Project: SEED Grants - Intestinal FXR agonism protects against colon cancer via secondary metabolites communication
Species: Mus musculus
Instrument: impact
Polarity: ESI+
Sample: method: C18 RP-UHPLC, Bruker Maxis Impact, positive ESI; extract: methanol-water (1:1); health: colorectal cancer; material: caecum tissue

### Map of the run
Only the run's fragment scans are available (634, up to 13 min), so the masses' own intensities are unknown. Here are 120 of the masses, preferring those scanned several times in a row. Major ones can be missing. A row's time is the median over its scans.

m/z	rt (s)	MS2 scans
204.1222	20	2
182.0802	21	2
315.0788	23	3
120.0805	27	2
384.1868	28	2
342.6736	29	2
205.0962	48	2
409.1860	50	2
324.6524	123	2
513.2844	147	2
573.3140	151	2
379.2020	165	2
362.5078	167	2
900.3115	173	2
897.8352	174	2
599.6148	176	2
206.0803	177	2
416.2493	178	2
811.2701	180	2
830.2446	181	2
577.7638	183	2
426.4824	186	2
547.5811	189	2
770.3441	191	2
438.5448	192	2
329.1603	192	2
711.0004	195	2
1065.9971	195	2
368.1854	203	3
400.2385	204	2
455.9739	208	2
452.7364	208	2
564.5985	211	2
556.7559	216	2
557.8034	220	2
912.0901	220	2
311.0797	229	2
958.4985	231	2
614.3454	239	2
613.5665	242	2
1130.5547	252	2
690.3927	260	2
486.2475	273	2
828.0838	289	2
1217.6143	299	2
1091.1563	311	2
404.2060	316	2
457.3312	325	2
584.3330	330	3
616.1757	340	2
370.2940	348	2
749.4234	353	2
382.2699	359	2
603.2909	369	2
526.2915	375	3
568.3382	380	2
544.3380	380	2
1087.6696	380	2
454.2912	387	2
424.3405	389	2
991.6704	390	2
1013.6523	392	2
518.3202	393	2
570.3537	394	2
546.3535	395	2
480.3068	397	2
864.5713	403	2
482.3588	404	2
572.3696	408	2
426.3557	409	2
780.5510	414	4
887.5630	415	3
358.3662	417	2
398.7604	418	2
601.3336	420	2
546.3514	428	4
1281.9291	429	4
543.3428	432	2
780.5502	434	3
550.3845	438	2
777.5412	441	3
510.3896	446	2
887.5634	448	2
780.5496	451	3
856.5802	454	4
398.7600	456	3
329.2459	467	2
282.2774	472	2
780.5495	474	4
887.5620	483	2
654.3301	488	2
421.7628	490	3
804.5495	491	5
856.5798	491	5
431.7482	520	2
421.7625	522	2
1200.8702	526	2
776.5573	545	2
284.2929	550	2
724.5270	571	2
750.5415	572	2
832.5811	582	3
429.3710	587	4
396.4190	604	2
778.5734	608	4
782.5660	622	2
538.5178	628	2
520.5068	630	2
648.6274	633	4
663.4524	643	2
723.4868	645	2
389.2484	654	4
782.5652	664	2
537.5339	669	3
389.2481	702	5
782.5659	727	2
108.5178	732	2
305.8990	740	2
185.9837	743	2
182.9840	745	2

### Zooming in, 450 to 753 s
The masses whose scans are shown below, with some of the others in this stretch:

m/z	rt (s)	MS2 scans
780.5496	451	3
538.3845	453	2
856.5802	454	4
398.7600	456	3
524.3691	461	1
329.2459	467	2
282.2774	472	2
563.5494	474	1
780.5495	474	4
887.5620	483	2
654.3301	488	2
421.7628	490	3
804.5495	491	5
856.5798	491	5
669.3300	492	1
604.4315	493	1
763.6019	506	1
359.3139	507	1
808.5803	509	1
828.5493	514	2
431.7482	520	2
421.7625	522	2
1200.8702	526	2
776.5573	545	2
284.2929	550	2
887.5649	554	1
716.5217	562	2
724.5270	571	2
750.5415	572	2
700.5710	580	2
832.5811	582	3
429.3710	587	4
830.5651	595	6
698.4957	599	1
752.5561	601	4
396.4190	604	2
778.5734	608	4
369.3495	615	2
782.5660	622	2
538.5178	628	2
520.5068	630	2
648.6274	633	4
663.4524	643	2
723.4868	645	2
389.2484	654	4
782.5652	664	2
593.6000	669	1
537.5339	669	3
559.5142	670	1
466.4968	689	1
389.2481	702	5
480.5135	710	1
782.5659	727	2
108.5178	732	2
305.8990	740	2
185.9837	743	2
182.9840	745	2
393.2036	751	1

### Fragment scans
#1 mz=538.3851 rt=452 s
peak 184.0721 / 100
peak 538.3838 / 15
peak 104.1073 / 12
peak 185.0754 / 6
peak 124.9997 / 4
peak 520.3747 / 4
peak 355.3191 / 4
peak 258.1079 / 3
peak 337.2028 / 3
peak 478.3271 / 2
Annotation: Level 3: LPC 19:0 | C27H56NO7P | [M+H]+.
Peak formulas, by exact mass:
- 104.1073 C5H14NO+
- 124.9997 C2H6O4P+
- 184.0721 C5H15NO4P+
- 520.3747 C27H55NO6P+ (H2O lost)
- 538.3838 precursor

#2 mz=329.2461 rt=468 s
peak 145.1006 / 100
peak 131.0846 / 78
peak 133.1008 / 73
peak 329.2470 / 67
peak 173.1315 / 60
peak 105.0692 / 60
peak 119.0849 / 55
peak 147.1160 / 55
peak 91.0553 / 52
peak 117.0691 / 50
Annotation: The ion is C22H33O2+.
Peak formulas, by exact mass:
- 105.0692 C8H9+
- 117.0691 C9H9+
- 119.0849 C9H11+
- 131.0846 C10H11+
- 133.1008 C10H13+
- 145.1006 C11H13+
- 147.1160 C11H15+
- 173.1315 C13H17+
- 329.2470 precursor

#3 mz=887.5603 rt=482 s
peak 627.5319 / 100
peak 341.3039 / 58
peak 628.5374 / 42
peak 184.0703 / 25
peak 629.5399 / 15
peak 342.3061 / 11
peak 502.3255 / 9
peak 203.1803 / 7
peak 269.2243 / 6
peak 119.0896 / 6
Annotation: Likely formula C47H83O13P ([M+H]+, ion C47H84O13P+). Class: Glycerophospholipids.
Peak formulas, by exact mass:
- 269.2243 C20H29+
- 341.3039 C21H41O3+
- 627.5319 C41H71O4+

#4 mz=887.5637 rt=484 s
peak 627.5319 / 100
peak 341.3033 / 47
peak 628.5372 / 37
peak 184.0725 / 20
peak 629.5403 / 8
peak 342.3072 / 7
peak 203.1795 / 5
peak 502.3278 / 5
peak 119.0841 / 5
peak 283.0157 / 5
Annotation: Likely formula C47H83O13P ([M+H]+, ion C47H84O13P+). Class: Glycerophospholipids.
Peak formulas, by exact mass:
- 203.1795 C15H23+
- 283.0157 C15H8O4P+
- 341.3033 C21H41O3+
- 627.5319 C41H71O4+

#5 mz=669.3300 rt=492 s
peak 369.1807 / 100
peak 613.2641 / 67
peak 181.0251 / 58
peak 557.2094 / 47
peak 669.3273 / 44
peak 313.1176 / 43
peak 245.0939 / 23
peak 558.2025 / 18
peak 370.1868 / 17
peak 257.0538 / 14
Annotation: Tentative composition C34H55O9P2+. This ion alone may not settle the call.
Peak formulas, by exact mass:
- 181.0251 C5H10O5P+
- 313.1176 C15H22O5P+
- 369.1807 C19H30O5P+
- 613.2641 C30H47O9P2+ (C4H8 lost)
- 669.3273 precursor

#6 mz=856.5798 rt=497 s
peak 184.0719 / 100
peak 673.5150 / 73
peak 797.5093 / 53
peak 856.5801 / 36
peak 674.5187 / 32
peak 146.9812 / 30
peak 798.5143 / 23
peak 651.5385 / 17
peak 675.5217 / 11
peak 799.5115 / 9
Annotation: The ion is C48H84NNaO8P+. Class: Glycerophospholipids.
Peak formulas, by exact mass:
- 146.9812 C2H5NaO4P+
- 797.5093 C45H75NaO8P+ (C3H9N lost)
- 856.5801 precursor

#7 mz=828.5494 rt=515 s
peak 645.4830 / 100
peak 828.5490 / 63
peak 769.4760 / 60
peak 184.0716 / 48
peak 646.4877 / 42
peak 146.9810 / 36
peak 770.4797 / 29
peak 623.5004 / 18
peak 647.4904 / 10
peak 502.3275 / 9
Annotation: The ion is C46H80NNaO8P+. Class: Glycerophospholipids.
Peak formulas, by exact mass:
- 146.9810 C2H5NaO4P+
- 769.4760 C43H71NaO8P+ (C3H9N lost)
- 828.5490 precursor

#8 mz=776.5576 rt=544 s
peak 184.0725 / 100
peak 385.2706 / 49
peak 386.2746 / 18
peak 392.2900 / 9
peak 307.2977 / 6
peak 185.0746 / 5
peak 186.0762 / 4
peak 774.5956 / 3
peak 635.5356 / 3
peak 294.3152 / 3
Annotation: The ion is C45H79NO7P+. Class: Glycerophospholipids.
Peak formulas, by exact mass:
- 184.0725 C5H15NO4P+
- 307.2977 C21H39O+
- 392.2900 C20H43NO4P+

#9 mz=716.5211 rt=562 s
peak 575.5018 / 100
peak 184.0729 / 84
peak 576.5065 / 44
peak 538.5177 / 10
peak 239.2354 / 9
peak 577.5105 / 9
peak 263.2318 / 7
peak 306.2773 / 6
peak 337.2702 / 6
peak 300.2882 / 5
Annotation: The ion is C39H75NO8P+. Class: Glycerophospholipids.
Peak formulas, by exact mass:
- 184.0729 C5H15NO4P+
- 239.2354 C16H31O+
- 300.2882 C18H38NO2+
- 306.2773 C20H36NO+
- 538.5177 C34H68NO3+
- 575.5018 C37H67O4+

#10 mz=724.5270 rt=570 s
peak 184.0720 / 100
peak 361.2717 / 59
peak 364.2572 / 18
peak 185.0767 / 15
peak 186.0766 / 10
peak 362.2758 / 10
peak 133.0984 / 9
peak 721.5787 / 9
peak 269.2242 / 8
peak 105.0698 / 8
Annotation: The ion is C41H75NO7P+. Class: Glycerophospholipids.
Peak formulas, by exact mass:
- 105.0698 C8H9+
- 184.0720 C5H15NO4P+
- 269.2242 C20H29+
- 361.2717 C23H37O3+

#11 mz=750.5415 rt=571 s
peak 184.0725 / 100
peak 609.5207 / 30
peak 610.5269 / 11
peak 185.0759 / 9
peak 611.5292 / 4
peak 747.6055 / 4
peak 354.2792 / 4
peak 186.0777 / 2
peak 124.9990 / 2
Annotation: The ion is C43H77NO7P+. Class: Glycerophospholipids.
Peak formulas, by exact mass:
- 184.0725 C5H15NO4P+

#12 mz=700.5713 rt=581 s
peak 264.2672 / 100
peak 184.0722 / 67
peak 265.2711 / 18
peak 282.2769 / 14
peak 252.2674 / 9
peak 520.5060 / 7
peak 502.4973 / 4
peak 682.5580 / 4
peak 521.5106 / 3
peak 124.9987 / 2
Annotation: HexCer 18:1;O2/16:0, C40H77NO8, [M+H]+; hexosylceramide by its class-specific fragments.
Peak formulas, by exact mass:
- 252.2674 C17H34N+
- 264.2672 C18H34N+
- 282.2769 C18H36NO+
- 520.5060 C34H66NO2+

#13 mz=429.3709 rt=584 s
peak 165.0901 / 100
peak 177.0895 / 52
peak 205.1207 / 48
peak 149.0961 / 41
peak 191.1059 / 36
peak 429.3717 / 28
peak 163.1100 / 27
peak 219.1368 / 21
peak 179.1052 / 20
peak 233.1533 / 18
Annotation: The ion is C29H49O2+. Class: Prenol lipids.
Peak formulas, by exact mass:
- 149.0961 C10H13O+
- 165.0901 C10H13O2+
- 177.0895 C11H13O2+
- 179.1052 C11H15O2+
- 191.1059 C12H15O2+
- 205.1207 C13H17O2+
- 219.1368 C14H19O2+
- 233.1533 C15H21O2+
- 429.3717 precursor
Candidates for C29H48O2 [M+H]+, with the chance of each:
- Cc1c(C)c2c(c(C)c1O)CCC(C)(C=CCC(C)CCCC(C)CCCC(C)C)O2, p=0.26
- other, p=0.74

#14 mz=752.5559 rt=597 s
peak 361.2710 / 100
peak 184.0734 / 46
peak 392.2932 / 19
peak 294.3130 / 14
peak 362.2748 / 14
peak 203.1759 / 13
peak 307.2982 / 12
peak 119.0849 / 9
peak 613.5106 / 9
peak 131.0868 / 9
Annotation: The ion is C43H79NO7P+. Class: Glycerophospholipids.
Peak formulas, by exact mass:
- 119.0849 C9H11+
- 184.0734 C5H15NO4P+
- 294.3130 C20H40N+
- 307.2982 C21H39O+
- 361.2710 C23H37O3+
- 392.2932 C27H38NO+

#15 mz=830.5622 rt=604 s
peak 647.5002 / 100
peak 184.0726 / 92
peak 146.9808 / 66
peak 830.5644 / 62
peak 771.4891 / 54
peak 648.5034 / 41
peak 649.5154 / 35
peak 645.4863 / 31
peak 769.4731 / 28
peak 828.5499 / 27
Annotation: The ion is C46H82NNaO8P+. Class: Glycerophospholipids.
Peak formulas, by exact mass:
- 146.9808 C2H5NaO4P+
- 771.4891 C43H73NaO8P+ (C3H9N lost)
- 830.5644 precursor

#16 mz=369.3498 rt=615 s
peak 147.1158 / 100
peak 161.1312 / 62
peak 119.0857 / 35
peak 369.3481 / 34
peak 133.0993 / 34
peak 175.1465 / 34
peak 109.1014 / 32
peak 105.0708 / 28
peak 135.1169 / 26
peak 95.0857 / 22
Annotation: The ion is C27H45+. Class: Steroids and steroid derivatives.
Peak formulas, by exact mass:
- 95.0857 C7H11+
- 109.1014 C8H13+
- 119.0857 C9H11+
- 135.1169 C10H15+
- 147.1158 C11H15+
- 161.1312 C12H17+
- 175.1465 C13H19+
- 369.3481 precursor

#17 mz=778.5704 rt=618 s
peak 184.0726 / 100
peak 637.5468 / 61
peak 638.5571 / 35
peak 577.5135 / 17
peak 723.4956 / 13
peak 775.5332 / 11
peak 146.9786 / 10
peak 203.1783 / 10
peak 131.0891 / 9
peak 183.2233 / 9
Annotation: The ion is C45H81NO7P+. Class: Glycerophospholipids.
Peak formulas, by exact mass:
- 184.0726 C5H15NO4P+
- 203.1783 C15H23+

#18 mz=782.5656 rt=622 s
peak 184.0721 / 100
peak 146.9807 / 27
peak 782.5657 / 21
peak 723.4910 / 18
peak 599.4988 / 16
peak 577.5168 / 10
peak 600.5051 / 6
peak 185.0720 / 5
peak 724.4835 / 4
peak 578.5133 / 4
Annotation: The ion is C42H82NNaO8P+. Class: Glycerophospholipids.
Peak formulas, by exact mass:
- 146.9807 C2H5NaO4P+
- 723.4910 C39H73NaO8P+ (C3H9N lost)
- 724.4835 C38H72NNaO8P+ (C4H10 lost)
- 782.5657 precursor

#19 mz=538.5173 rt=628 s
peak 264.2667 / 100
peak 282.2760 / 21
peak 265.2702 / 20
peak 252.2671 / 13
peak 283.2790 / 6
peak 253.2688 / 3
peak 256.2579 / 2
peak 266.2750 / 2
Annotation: The fragments point to ceramide: Cer 18:1;O2/16:0, C34H67NO3, [M+H]+.
Peak formulas, by exact mass:
- 252.2671 C17H34N+
- 264.2667 C18H34N+

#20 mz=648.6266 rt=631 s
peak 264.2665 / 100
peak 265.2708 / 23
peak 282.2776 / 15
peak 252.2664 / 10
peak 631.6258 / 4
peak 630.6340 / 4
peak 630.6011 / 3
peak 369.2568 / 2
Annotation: Fragments are those of a ceramide. Mass fits Cer 18:1;O2/24:1, C42H81NO3, as [M+H]+.
Peak formulas, by exact mass:
- 252.2664 C17H34N+
- 264.2665 C18H34N+
- 282.2776 C18H36NO+

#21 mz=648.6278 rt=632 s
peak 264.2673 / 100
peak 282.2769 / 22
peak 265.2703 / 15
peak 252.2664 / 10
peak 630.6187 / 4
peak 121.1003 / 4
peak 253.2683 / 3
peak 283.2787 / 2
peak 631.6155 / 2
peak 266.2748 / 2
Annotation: ceramide; Cer 18:1;O2/24:1; C42H81NO3; [M+H]+.
Peak formulas, by exact mass:
- 252.2664 C17H34N+
- 264.2673 C18H34N+
- 282.2769 C18H36NO+
- 630.6187 C42H80NO2+ (H2O lost)

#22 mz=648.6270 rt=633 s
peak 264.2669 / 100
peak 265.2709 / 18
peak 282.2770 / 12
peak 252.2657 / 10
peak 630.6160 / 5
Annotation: Cer 18:1;O2/24:1, C42H81NO3, [M+H]+; ceramide by its class-specific fragments.
Peak formulas, by exact mass:
- 264.2669 C18H34N+
- 282.2770 C18H36NO+
- 630.6160 C42H80NO2+ (H2O lost)

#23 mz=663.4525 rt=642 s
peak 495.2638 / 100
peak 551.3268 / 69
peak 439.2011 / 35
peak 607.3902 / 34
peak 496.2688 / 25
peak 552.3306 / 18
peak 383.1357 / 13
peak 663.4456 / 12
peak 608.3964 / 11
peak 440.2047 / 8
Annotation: [M+H]+, C42H63O4P, CC(C)(C)c1ccc(OP(=O)(Oc2ccc(C(C)(C)C)cc2C(C)(C)C)Oc2ccc(C(C)(C)C)cc2C(C)(C)C)c(C(C)(C)C)c1, Tris(2,4-di-tert-butylphenyl)phosphate [level 2]. (Organic acids and derivatives / Organic phosphoric acids and derivatives).
Peak formulas, by exact mass:
- 439.2011 C26H32O4P+
- 495.2638 C30H40O4P+
- 551.3268 C34H48O4P+
- 607.3902 C38H56O4P+ (C4H8 lost)
- 663.4456 precursor

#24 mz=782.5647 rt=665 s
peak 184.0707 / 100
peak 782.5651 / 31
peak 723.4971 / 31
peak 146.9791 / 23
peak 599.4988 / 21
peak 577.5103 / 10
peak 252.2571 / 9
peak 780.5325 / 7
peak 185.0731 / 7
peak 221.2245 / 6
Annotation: The ion is C42H82NNaO8P+. Class: Glycerophospholipids.
Peak formulas, by exact mass:
- 221.2245 C16H29+
- 782.5651 precursor

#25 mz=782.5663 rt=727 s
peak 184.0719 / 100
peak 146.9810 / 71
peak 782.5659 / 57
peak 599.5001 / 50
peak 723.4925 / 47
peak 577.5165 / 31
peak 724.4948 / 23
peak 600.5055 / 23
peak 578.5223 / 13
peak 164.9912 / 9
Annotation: The ion is C42H82NNaO8P+. Class: Glycerophospholipids.
Peak formulas, by exact mass:
- 146.9810 C2H5NaO4P+
- 164.9912 C2H7NaO5P+
- 723.4925 C39H73NaO8P+ (C3H9N lost)
- 782.5659 precursor

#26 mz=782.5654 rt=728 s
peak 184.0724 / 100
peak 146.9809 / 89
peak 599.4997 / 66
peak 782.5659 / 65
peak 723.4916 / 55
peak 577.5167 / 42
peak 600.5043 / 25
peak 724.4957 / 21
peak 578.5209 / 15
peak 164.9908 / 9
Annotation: The ion is C42H82NNaO8P+. Class: Glycerophospholipids.
Peak formulas, by exact mass:
- 146.9809 C2H5NaO4P+
- 164.9908 C2H7NaO5P+
- 723.4916 C39H73NaO8P+ (C3H9N lost)
- 782.5659 precursor

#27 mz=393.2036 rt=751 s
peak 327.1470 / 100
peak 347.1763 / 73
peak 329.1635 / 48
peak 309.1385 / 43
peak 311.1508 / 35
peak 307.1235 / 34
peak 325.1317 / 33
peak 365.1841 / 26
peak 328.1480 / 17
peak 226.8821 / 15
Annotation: Formula candidates: C17H33N2O6S+, score 0.15.

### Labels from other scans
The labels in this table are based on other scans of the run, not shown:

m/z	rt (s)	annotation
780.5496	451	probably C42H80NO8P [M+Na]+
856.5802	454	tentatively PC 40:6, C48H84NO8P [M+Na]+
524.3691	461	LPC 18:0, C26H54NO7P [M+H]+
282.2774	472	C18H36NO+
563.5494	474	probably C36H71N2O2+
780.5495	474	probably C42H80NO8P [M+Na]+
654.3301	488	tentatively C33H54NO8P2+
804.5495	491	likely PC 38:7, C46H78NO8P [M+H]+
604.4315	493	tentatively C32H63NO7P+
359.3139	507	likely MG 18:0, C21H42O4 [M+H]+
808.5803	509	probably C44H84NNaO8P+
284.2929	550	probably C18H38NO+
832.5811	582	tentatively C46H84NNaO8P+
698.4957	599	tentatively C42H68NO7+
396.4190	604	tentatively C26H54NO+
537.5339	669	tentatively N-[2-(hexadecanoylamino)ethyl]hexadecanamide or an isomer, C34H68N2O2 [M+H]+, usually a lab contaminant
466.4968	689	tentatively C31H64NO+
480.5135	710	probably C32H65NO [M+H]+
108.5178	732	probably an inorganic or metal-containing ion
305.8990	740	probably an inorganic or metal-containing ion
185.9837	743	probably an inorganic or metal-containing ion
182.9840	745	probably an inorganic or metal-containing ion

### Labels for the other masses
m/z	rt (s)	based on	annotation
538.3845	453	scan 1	LPC 19:0, C27H56NO7P [M+H]+
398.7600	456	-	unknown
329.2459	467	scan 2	C22H33O2+
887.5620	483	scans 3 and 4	probably C47H83O13P [M+H]+
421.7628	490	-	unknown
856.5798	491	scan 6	C48H84NNaO8P+
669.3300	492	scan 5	tentatively C34H55O9P2+
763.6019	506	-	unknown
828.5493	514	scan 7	C46H80NNaO8P+
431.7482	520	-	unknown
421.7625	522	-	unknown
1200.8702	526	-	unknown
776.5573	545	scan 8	C45H79NO7P+
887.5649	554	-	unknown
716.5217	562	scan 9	C39H75NO8P+
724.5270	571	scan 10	C41H75NO7P+
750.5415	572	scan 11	C43H77NO7P+
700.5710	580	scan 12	HexCer 18:1;O2/16:0, C40H77NO8 [M+H]+
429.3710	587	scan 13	C29H49O2+
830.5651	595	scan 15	C46H82NNaO8P+
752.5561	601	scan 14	C43H79NO7P+
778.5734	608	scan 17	C45H81NO7P+
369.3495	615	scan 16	C27H45+
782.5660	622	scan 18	C42H82NNaO8P+
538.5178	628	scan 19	Cer 18:1;O2/16:0, C34H67NO3 [M+H]+
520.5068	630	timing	probably [M+H-H2O]+ of the molecule that gives 538.5178 (Cer 18:1;O2/16:0)
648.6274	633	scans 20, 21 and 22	Cer 18:1;O2/24:1, C42H81NO3 [M+H]+
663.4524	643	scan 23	putatively Tris(2,4-di-tert-butylphenyl)phosphate, C42H63O4P [M+H]+, usually a lab contaminant
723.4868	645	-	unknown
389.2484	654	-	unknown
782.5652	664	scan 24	C42H82NNaO8P+
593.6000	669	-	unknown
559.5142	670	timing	probably [M+Na]+ of the molecule that gives 537.5339 (tentatively N-[2-(hexadecanoylamino)ethyl]hexadecanamide or an isomer), usually a lab contaminant
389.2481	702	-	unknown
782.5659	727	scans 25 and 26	C42H82NNaO8P+
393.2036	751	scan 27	unknown

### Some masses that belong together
- At 628 s, 2 masses probably come from one molecule, Cer 18:1;O2/16:0 (C34H67NO3): 538.5178 [M+H]+ and 520.5068 [M+H-H2O]+.
- At 669 s, 2 masses probably come from one molecule, tentatively N-[2-(hexadecanoylamino)ethyl]hexadecanamide or an isomer (C34H68N2O2), usually a lab contaminant: 537.5339 [M+H]+ and 559.5142 [M+Na]+.